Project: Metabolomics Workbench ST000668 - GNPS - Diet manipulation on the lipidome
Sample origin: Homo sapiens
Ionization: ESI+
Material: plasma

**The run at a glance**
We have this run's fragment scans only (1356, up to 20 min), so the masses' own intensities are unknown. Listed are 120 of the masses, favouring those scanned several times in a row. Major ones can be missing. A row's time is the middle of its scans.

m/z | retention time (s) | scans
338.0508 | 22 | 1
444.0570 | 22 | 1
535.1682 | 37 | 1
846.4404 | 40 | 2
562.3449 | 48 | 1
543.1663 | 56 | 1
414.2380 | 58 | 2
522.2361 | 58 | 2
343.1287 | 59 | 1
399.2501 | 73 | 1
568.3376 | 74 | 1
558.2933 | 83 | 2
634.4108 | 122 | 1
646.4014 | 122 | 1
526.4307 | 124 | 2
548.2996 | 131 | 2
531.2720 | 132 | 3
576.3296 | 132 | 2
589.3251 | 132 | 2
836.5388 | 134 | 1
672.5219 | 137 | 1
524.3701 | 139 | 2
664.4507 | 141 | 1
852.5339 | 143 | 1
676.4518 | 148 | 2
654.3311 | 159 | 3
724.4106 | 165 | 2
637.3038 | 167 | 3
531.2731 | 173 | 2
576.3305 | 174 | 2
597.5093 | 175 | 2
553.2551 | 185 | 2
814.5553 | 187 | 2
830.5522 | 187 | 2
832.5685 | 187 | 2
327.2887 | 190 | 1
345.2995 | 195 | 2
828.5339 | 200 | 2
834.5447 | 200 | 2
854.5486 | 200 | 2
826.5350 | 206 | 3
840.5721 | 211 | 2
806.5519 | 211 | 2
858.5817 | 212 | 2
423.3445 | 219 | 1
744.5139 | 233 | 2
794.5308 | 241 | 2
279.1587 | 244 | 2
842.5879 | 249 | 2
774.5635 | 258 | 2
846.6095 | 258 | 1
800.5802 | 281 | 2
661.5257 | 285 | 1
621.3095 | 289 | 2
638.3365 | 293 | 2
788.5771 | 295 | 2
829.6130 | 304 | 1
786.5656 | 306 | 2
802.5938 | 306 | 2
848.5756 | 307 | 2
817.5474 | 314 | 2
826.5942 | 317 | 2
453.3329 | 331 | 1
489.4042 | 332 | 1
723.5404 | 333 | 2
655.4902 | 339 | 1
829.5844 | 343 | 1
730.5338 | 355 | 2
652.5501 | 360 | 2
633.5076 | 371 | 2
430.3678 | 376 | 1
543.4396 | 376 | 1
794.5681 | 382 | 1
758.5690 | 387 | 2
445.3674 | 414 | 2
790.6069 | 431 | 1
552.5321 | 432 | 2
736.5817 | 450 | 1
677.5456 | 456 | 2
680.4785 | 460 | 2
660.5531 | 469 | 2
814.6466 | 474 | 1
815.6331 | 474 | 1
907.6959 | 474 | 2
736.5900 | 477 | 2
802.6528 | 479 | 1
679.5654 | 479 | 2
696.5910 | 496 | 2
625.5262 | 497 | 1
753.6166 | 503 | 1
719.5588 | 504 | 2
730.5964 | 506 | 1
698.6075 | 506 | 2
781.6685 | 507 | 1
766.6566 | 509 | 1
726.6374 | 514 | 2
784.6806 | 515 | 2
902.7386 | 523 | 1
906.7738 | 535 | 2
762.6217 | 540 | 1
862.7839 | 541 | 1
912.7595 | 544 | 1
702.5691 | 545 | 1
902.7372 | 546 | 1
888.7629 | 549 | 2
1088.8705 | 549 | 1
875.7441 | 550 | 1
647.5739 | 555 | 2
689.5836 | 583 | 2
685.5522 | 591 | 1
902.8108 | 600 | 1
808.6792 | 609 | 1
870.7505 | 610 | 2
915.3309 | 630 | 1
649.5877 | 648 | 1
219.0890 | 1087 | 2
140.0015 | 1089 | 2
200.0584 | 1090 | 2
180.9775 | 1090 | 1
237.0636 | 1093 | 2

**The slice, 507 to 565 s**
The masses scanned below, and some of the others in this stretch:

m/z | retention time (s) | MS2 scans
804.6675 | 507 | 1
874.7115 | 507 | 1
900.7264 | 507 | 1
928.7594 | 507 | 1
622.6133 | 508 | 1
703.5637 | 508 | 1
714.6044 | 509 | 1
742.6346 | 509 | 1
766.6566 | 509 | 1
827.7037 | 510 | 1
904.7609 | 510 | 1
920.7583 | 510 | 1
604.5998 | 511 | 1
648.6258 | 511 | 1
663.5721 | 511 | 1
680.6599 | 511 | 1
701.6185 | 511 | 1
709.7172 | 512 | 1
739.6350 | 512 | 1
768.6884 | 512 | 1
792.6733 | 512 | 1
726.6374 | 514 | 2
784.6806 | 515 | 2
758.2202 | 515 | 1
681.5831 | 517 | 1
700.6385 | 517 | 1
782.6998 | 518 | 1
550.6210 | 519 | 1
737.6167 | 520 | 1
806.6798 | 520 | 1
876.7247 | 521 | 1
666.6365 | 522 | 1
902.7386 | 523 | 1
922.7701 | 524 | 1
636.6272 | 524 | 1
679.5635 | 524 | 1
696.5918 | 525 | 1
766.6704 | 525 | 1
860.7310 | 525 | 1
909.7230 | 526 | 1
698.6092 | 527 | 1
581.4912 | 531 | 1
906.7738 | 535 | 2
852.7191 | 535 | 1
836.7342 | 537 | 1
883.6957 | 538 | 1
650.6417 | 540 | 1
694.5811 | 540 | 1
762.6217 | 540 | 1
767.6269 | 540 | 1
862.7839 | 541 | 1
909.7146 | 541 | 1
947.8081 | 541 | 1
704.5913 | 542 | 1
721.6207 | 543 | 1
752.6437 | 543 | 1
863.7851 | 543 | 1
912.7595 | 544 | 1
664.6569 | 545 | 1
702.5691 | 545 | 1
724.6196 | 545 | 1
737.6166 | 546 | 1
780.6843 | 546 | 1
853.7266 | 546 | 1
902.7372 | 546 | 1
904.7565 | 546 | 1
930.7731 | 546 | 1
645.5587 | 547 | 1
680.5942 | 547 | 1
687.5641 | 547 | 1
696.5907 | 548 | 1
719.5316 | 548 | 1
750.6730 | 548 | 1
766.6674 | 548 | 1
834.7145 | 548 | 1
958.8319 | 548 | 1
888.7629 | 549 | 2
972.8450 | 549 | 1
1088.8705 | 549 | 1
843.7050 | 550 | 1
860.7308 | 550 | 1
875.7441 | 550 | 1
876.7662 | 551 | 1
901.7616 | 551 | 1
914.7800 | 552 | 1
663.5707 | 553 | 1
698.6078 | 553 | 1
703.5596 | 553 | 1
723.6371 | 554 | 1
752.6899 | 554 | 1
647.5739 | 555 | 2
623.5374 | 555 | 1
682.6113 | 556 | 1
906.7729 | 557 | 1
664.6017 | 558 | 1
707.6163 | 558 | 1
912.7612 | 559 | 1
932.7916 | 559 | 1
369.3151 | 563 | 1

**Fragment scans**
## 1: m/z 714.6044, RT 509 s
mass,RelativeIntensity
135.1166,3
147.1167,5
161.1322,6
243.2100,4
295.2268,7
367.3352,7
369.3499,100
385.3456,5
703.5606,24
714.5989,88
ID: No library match. Formula candidates: C45H80NO5+ 0.21. Fragments with one fitting formula: 161.1322 C12H17+, 147.1167 C11H15+.

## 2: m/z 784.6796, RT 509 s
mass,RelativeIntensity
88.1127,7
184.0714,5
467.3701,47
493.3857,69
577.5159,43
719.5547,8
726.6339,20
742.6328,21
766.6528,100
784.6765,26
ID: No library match. Formula: undetermined. Precursor loses C3H6 to 742.6328. Fragments with one fitting formula: 88.1127 C5H14N+.

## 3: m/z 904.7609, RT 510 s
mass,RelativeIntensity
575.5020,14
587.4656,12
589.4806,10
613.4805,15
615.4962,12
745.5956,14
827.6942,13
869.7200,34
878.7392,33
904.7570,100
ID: Ion formula C55H102NO8+; adduct and structure open. Class: Glycerolipids.
Peak assignments:
575.5020 C37H67O4+
587.4656 C37H63O5+
589.4806 C37H65O5+
615.4962 C39H67O5+
745.5956 C46H81O7+
827.6942 C52H93NO6+•
869.7200 C55H97O7+ loss of H2O + NH3
878.7392 C53H100NO8+ loss of C2H2
904.7570 C55H102NO8+ (precursor)

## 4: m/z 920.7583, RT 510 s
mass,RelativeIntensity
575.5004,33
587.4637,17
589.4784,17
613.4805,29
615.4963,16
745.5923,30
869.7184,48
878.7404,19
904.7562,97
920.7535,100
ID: Ion formula probably C55H102NO9+.

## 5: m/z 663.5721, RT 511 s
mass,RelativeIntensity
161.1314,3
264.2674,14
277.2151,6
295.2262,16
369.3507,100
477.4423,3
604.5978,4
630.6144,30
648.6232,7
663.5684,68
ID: C45H75O3+; most likely C45H74O3 as [M+H]+. No structure assigned. Class: Steroids and steroid derivatives.
Candidates for C45H74O3 [M+H]+, with the chance of each:
CCCCCc1oc(CCCCCCC(=O)OC2CCC3(C)C(=CCC4C3CCC3(C)C(C(C)CCCC(C)C)CCC43)C2)c(C)c1C (14%)
not listed (86%)
Peak assignments:
277.2151 C18H29O2+
295.2262 C18H31O3+
369.3507 C27H45+
663.5684 C45H75O3+ (precursor)

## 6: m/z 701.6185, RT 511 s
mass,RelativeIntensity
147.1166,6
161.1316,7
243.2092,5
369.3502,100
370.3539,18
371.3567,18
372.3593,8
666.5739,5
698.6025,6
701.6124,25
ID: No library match. Formula: undetermined. Fragments with one fitting formula: 161.1316 C12H17+, 147.1166 C11H15+.

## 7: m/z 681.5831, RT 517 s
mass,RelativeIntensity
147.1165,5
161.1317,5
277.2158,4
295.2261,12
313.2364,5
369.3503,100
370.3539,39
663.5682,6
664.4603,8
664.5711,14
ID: Ion formula probably C45H77O4+.
Peak assignments:
147.1165 C11H15+
161.1317 C12H17+
295.2261 C18H31O3+
313.2364 C18H33O4+
369.3503 C27H45+
663.5682 C45H75O3+ loss of H2O

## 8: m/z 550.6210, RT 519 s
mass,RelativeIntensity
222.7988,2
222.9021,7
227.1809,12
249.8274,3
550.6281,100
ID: Likely inorganic or metal-containing ion.

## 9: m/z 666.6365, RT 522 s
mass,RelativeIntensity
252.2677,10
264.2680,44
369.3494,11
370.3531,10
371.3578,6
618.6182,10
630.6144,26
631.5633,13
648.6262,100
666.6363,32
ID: [M+H]+ of Cer 42:1;O3, C42H83NO4.
Peak assignments:
252.2677 C17H34N+
264.2680 C18H34N+
618.6182 C41H80NO2+ loss of CH4O2
630.6144 C42H80NO2+ loss of 2 H2O
648.6262 C42H82NO3+ loss of H2O
666.6363 C42H84NO4+ (precursor)

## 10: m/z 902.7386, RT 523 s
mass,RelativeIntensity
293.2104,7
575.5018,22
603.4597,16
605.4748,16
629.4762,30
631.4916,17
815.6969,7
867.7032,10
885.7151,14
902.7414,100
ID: Ion formula C55H100NO8+; adduct and structure open. Class: Glycerolipids.
Peak assignments:
293.2104 C18H29O3+
575.5018 C37H67O4+
603.4597 C37H63O6+
605.4748 C37H65O6+
629.4762 C39H65O6+
631.4916 C39H67O6+
815.6969 C51H93NO6+•
867.7032 C55H95O7+ loss of H2O + NH3
885.7151 C55H97O8+ loss of NH3
902.7414 C55H100NO8+ (precursor)

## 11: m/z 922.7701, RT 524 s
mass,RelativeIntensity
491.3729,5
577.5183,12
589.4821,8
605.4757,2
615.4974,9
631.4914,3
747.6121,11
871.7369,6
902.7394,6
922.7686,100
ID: Ion formula probably C55H104NO9+.
Peak assignments:
491.3729 C30H51O5+
577.5183 C37H69O4+
589.4821 C37H65O5+
605.4757 C37H65O6+
747.6121 C46H83O7+
922.7686 C55H104NO9+ (precursor)

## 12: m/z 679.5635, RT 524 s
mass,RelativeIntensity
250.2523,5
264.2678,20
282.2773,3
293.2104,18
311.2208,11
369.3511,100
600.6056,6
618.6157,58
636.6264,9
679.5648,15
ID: Ion formula C45H75O4+; adduct and structure open. Class: Steroids and steroid derivatives.
Peak assignments:
293.2104 C18H29O3+
311.2208 C18H31O4+
369.3511 C27H45+
679.5648 C45H75O4+ (precursor)

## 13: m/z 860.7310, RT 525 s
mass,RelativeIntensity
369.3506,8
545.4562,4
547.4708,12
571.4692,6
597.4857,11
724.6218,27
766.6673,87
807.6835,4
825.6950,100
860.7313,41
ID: Ion formula C53H98NO7+; adduct and structure open. Class: Glycerolipids.
Peak assignments:
369.3506 C27H45+
545.4562 C35H61O4+
547.4708 C35H63O4+
571.4692 C37H63O4+
766.6673 C50H88NO4+
807.6835 C53H91O5+ loss of 2 H2O + NH3
825.6950 C53H93O6+ loss of H2O + NH3
860.7313 C53H98NO7+ (precursor)

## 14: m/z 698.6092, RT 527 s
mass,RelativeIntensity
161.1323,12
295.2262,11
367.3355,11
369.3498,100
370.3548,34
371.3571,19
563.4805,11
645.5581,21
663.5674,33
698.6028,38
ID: C45H80NO4+; most likely C45H76O4 as [M+NH4]+. No structure assigned. Class: Steroids and steroid derivatives.
Peak assignments:
161.1323 C12H17+
295.2262 C18H31O3+
367.3355 C27H43+
369.3498 C27H45+
645.5581 C45H73O2+ loss of 2 H2O + NH3
663.5674 C45H75O3+ loss of H2O + NH3
698.6028 C45H80NO4+ (precursor)

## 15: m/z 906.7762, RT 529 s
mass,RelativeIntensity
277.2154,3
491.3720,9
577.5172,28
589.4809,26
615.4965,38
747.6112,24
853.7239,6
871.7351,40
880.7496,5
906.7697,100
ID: Ion formula probably C55H104NO8+.
Peak assignments:
277.2154 C18H29O2+
491.3720 C30H51O5+
577.5172 C37H69O4+
589.4809 C37H65O5+
747.6112 C46H83O7+
853.7239 C55H97O6+ loss of 2 H2O + NH3
871.7351 C55H99O7+ loss of H2O + NH3
906.7697 C55H104NO8+ (precursor)

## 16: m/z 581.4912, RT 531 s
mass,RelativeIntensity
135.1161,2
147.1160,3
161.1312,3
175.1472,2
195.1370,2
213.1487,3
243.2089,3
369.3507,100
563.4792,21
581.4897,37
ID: Ion C39H65O3+; neutral C39H64O3, RDBE 8; structure open.
Peak assignments:
369.3507 C27H45+
563.4792 C39H63O2+ loss of H2O
581.4897 C39H65O3+ (precursor)

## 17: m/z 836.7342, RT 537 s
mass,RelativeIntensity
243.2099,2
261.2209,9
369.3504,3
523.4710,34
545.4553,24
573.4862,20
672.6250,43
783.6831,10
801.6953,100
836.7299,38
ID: Ion formula probably C51H98NO7+. This spectrum alone may not be enough to confirm it.
Peak assignments:
261.2209 C18H29O+
523.4710 C33H63O4+
783.6831 C51H91O5+ loss of 2 H2O + NH3
801.6953 C51H93O6+ loss of H2O + NH3
836.7299 C51H98NO7+ (precursor)

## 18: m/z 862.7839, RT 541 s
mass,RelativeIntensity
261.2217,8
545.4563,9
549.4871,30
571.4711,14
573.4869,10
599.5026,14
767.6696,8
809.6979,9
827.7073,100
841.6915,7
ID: Ion formula C54H104NO6+; adduct and structure open. Much of the strong signal is not assigned to this ion.

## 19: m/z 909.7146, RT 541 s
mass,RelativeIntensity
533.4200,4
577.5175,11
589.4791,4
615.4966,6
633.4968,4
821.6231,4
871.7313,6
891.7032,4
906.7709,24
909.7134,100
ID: Ion formula C55H98NaO8+; adduct and structure open. Class: Glycerolipids. This ion alone may not settle the call.
Peak assignments:
821.6231 C50H86NaO7+ loss of C5H12O
891.7032 C55H96NaO7+ loss of H2O
909.7134 C55H98NaO8+ (precursor)

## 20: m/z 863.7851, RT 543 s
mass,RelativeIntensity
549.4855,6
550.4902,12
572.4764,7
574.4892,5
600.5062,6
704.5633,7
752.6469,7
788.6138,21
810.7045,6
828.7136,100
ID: Ion formula C54H104NO6+; adduct and structure open. What was isolated is the M+1 isotope of that ion.

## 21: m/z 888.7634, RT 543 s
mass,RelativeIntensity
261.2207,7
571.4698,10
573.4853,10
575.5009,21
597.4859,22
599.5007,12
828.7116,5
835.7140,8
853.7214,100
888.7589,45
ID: Ion formula C55H102NO7+; adduct and structure open.

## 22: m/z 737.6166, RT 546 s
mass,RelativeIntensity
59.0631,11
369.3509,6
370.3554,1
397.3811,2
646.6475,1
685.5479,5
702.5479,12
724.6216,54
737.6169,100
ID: Ion formula C47H81N2O4+; adduct and structure open. This ion alone may not settle the call.

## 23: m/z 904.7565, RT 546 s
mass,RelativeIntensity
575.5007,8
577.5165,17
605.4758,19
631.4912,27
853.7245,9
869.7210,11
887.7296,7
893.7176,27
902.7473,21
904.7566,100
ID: Ion formula C55H102NO8+; adduct and structure open. Class: Glycerolipids.
Peak assignments:
575.5007 C37H67O4+
577.5165 C37H69O4+
605.4758 C37H65O6+
631.4912 C39H67O6+
869.7210 C55H97O7+ loss of H2O + NH3
887.7296 C55H99O8+ loss of NH3
904.7566 C55H102NO8+ (precursor)

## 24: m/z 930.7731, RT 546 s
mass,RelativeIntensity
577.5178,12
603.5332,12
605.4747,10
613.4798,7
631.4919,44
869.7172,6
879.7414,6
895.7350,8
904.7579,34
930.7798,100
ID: Ion formula C57H104NO8+; adduct and structure open. Class: Glycerolipids.
Peak assignments:
577.5178 C37H69O4+
603.5332 C39H71O4+
605.4747 C37H65O6+
613.4798 C39H65O5+
631.4919 C39H67O6+
869.7172 C55H97O7+ loss of C2H7NO
895.7350 C57H99O7+ loss of H2O + NH3
904.7579 C55H102NO8+ loss of C2H2
930.7798 C57H104NO8+ (precursor)

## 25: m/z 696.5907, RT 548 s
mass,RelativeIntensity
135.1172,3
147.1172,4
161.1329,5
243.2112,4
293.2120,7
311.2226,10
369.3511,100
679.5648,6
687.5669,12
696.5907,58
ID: C45H78NO4+; most likely C45H74O4 as [M+NH4]+. No structure assigned. Class: Steroids and steroid derivatives.
Peak assignments:
147.1172 C11H15+
161.1329 C12H17+
293.2120 C18H29O3+
311.2226 C18H31O4+
369.3511 C27H45+
679.5648 C45H75O4+ loss of NH3
696.5907 C45H78NO4+ (precursor)

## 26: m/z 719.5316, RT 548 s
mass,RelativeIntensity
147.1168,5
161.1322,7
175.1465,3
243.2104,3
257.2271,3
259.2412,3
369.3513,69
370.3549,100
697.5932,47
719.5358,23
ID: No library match. Formula: undetermined. Fragments with one fitting formula: 161.1322 C12H17+, 147.1168 C11H15+.

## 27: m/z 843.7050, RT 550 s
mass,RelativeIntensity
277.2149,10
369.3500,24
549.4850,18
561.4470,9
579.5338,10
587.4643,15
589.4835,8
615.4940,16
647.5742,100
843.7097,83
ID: Ion formula C53H95O7+; adduct and structure open. This ion alone may not settle the call.

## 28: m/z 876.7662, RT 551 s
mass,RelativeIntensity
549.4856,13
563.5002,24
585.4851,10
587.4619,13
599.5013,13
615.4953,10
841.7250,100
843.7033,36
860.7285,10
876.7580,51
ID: Ion formula probably C54H102NO7+.
Peak assignments:
549.4856 C35H65O4+
563.5002 C36H67O4+
841.7250 C54H97O6+ loss of H2O + NH3
860.7285 C53H98NO7+ loss of CH4
876.7580 C54H102NO7+ (precursor)

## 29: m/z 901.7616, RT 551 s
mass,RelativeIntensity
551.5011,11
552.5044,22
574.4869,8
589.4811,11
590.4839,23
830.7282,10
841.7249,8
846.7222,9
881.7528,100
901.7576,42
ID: Ion formula probably C55H101N2O7+. This ion alone may not settle the call.

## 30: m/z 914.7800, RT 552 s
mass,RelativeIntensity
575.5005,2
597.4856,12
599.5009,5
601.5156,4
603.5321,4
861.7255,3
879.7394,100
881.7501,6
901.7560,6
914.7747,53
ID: C57H104NO7+; most likely C57H100O7 as [M+NH4]+. No structure assigned. Class: Glycerolipids.
Peak assignments:
597.4856 C39H65O4+
599.5009 C39H67O4+
601.5156 C39H69O4+
603.5321 C39H71O4+
879.7394 C57H99O6+ loss of H2O + NH3
914.7747 C57H104NO7+ (precursor)

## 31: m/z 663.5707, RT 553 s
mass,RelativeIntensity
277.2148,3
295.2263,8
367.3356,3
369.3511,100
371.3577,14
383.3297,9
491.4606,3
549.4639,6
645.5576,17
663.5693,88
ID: C45H75O3+ fits the precursor's mass; [M+H]+ of C45H74O3. Structure not assigned.
Peak assignments:
295.2263 C18H31O3+
369.3511 C27H45+
383.3297 C27H43O+
549.4639 C38H61O2+
645.5576 C45H73O2+ loss of H2O
663.5693 C45H75O3+ (precursor)

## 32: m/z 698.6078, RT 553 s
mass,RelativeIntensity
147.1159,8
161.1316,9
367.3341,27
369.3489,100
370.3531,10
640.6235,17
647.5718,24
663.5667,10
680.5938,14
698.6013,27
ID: C45H80NO4+; most likely C45H76O4 as [M+NH4]+. No structure assigned. Class: Steroids and steroid derivatives.
Peak assignments:
147.1159 C11H15+
161.1316 C12H17+
367.3341 C27H43+
369.3489 C27H45+
663.5667 C45H75O3+ loss of H2O + NH3
680.5938 C45H78NO3+ loss of H2O
698.6013 C45H80NO4+ (precursor)

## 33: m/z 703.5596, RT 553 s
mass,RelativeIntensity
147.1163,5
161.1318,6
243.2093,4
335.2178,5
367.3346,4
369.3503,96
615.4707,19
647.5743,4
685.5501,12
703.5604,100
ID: Likely the lipid CE 18:2;O2 (C45H76O4, [M+Na]+). This ion alone may not settle the call.
Peak assignments:
147.1163 C11H15+
161.1318 C12H17+
335.2178 C18H32NaO4+
615.4707 C40H64NaO3+ loss of C5H12O
685.5501 C45H74NaO3+ loss of H2O
703.5604 C45H76NaO4+ (precursor)

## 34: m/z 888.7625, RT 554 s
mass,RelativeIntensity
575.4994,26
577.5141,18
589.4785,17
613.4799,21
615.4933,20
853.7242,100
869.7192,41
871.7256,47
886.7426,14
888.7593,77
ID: Ion formula probably C55H102NO7+.

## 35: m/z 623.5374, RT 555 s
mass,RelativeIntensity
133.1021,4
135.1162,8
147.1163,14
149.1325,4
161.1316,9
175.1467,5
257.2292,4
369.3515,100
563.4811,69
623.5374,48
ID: Ion formula probably C42H71O3+.
Peak assignments:
135.1162 C10H15+
147.1163 C11H15+
161.1316 C12H17+
369.3515 C27H45+
563.4811 C39H63O2+ loss of C3H8O
623.5374 C42H71O3+ (precursor)

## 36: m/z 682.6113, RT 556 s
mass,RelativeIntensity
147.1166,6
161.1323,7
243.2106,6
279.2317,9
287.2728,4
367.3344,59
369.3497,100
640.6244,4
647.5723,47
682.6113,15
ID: Ion formula C45H80NO3+; adduct and structure open. Class: Steroids and steroid derivatives.
Peak assignments:
147.1166 C11H15+
161.1323 C12H17+
243.2106 C18H27+
279.2317 C18H31O2+
287.2728 C21H35+
367.3344 C27H43+
369.3497 C27H45+
647.5723 C45H75O2+ loss of H2O + NH3
682.6113 C45H80NO3+ (precursor)

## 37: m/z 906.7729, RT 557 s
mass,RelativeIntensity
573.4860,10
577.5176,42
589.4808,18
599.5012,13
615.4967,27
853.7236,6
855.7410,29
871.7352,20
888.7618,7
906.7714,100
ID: Ion formula probably C55H104NO8+.
Peak assignments:
573.4860 C37H65O4+
577.5176 C37H69O4+
589.4808 C37H65O5+
853.7236 C55H97O6+ loss of 2 H2O + NH3
871.7352 C55H99O7+ loss of H2O + NH3
888.7618 C55H102NO7+ loss of H2O
906.7714 C55H104NO8+ (precursor)

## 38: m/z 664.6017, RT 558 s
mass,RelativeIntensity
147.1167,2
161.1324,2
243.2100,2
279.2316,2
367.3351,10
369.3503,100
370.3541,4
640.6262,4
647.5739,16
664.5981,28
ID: Lipid: CE 18:3 (C45H74O2, [M+NH4]+).
Peak assignments:
367.3351 C27H43+
369.3503 C27H45+
647.5739 C45H75O2+ loss of NH3
664.5981 C45H78NO2+ (precursor)

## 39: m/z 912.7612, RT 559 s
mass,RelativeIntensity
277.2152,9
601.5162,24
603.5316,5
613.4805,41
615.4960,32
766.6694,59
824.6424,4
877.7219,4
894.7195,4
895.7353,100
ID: Ion formula C57H102NO7+; adduct and structure open. Class: Glycerolipids.
Peak assignments:
277.2152 C18H29O2+
601.5162 C39H69O4+
603.5316 C39H71O4+
613.4805 C39H65O5+
615.4960 C39H67O5+
766.6694 C50H88NO4+
877.7219 C57H97O6+ loss of H2O + NH3
895.7353 C57H99O7+ loss of NH3

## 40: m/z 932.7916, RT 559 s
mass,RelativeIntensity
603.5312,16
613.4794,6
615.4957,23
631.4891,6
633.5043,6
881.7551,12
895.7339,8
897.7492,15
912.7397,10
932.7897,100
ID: Ion formula probably C57H106NO8+.
Peak assignments:
603.5312 C39H71O4+
615.4957 C39H67O5+
631.4891 C39H67O6+
633.5043 C39H69O6+
897.7492 C57H101O7+ loss of H2O + NH3
932.7897 C57H106NO8+ (precursor)

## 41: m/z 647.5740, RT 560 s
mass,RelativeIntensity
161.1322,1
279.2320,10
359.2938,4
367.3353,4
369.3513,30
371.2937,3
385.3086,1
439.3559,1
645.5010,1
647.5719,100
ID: Appears at about the same time as scan 38, and the two masses fit one molecule, C45H74O2, as [M+NH4]+ there and [M+H]+ here. A weak lead: CE 18:3, C45H74O2, [M+H]+.
Peak assignments:
279.2320 C18H31O2+
359.2938 C24H39O2+
367.3353 C27H43+
369.3513 C27H45+
371.2937 C25H39O2+
385.3086 C26H41O2+
647.5719 C45H75O2+ (precursor)

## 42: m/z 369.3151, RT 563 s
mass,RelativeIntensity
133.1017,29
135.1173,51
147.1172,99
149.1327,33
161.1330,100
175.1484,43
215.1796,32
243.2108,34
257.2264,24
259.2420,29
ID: Ion formula C26H41O+; adduct and structure open.
Peak assignments:
133.1017 C10H13+
135.1173 C10H15+
147.1172 C11H15+
149.1327 C11H17+
161.1330 C12H17+
175.1484 C13H19+
215.1796 C16H23+
243.2108 C18H27+
257.2264 C19H29+
259.2420 C19H31+

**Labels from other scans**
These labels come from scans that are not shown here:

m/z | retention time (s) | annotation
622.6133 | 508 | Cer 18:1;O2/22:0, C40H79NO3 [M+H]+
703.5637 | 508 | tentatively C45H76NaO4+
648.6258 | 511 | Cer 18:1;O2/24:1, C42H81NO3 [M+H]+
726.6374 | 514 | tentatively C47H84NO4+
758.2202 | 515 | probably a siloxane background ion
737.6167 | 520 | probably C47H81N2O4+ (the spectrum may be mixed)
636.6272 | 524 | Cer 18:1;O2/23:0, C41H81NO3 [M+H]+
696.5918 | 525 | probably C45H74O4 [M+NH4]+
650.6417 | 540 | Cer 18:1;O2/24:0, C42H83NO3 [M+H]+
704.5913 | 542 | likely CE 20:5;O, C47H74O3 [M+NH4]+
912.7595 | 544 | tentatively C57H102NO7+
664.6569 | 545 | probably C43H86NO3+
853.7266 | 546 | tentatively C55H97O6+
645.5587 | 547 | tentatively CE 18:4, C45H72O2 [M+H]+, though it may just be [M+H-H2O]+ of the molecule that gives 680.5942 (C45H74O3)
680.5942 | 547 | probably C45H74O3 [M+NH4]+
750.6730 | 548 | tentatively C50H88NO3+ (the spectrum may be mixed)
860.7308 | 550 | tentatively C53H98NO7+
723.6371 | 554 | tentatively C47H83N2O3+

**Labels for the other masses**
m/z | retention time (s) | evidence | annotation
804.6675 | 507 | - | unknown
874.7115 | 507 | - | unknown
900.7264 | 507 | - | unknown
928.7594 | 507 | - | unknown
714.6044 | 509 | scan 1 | unknown
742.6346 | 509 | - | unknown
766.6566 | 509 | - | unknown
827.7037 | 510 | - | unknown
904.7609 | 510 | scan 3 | C55H102NO8+
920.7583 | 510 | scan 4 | tentatively C55H102NO9+
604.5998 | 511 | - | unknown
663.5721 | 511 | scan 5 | probably C45H74O3 [M+H]+
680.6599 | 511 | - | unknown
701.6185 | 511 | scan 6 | unknown
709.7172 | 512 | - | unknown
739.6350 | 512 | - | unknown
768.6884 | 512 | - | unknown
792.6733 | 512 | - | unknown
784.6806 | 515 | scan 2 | unknown
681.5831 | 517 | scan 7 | tentatively C45H77O4+
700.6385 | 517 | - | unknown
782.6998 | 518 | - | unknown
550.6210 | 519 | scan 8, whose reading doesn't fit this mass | unknown
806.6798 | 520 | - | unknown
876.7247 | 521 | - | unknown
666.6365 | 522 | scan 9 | Cer 42:1;O3, C42H83NO4 [M+H]+
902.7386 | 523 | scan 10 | C55H100NO8+
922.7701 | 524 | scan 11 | tentatively C55H104NO9+
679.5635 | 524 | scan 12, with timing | probably [M+H]+ of the molecule that gives 696.5918 (C45H74O4)
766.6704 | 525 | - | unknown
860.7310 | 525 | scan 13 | C53H98NO7+
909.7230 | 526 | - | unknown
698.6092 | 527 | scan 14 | probably C45H76O4 [M+NH4]+
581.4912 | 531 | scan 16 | C39H65O3+
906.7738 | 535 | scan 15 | tentatively C55H104NO8+
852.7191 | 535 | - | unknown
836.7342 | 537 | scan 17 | tentatively C51H98NO7+
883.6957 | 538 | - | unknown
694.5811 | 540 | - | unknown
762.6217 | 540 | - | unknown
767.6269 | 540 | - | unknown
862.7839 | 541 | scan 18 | probably C54H104NO6+ (the spectrum may be mixed)
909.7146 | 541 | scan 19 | probably C55H98NaO8+
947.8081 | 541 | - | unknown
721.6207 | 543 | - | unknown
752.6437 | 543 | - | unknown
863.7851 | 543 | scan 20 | perhaps an isotope peak of C54H104NO6+
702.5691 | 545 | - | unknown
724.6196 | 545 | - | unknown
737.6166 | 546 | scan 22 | probably C47H81N2O4+
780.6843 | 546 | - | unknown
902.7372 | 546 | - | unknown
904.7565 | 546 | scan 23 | C55H102NO8+
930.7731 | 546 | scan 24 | C57H104NO8+
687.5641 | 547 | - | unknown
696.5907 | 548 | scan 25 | probably C45H74O4 [M+NH4]+
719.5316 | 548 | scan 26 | unknown
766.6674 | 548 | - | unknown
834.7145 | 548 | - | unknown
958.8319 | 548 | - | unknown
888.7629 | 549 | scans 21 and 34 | probably C55H102NO7+
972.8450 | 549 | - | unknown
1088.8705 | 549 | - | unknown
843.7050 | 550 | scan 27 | probably C53H95O7+
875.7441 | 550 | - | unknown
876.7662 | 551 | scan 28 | tentatively C54H102NO7+
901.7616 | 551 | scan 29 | tentatively C55H101N2O7+
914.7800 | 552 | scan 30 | probably C57H100O7 [M+NH4]+
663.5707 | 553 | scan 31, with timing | probably [M+H-H2O]+ of the molecule that gives 698.6078 (C45H76O4)
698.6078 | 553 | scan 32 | probably C45H76O4 [M+NH4]+
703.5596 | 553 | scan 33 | likely CE 18:2;O2, C45H76O4 [M+Na]+
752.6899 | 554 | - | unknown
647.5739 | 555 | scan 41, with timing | probably [M+H]+ of the molecule that gives 664.6017 (CE 18:3)
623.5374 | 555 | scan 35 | tentatively C42H71O3+
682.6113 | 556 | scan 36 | C45H80NO3+
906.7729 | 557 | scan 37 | tentatively C55H104NO8+
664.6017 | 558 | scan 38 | CE 18:3, C45H74O2 [M+NH4]+
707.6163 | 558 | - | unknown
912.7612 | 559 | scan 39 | C57H102NO7+
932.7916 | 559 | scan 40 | tentatively C57H106NO8+
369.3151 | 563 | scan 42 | C26H41O+

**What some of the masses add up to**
- At 525 s, 2 masses probably come from one molecule, C45H74O4: 696.5918 [M+NH4]+ and 679.5635 [M+H]+.
- At 553 s, 2 masses probably come from one molecule, C45H76O4: 698.6078 [M+NH4]+ and 663.5707 [M+H-H2O]+.
- At 558 s, 2 masses probably come from one molecule, CE 18:3 (C45H74O2): 664.6017 [M+NH4]+ and 647.5739 [M+H]+.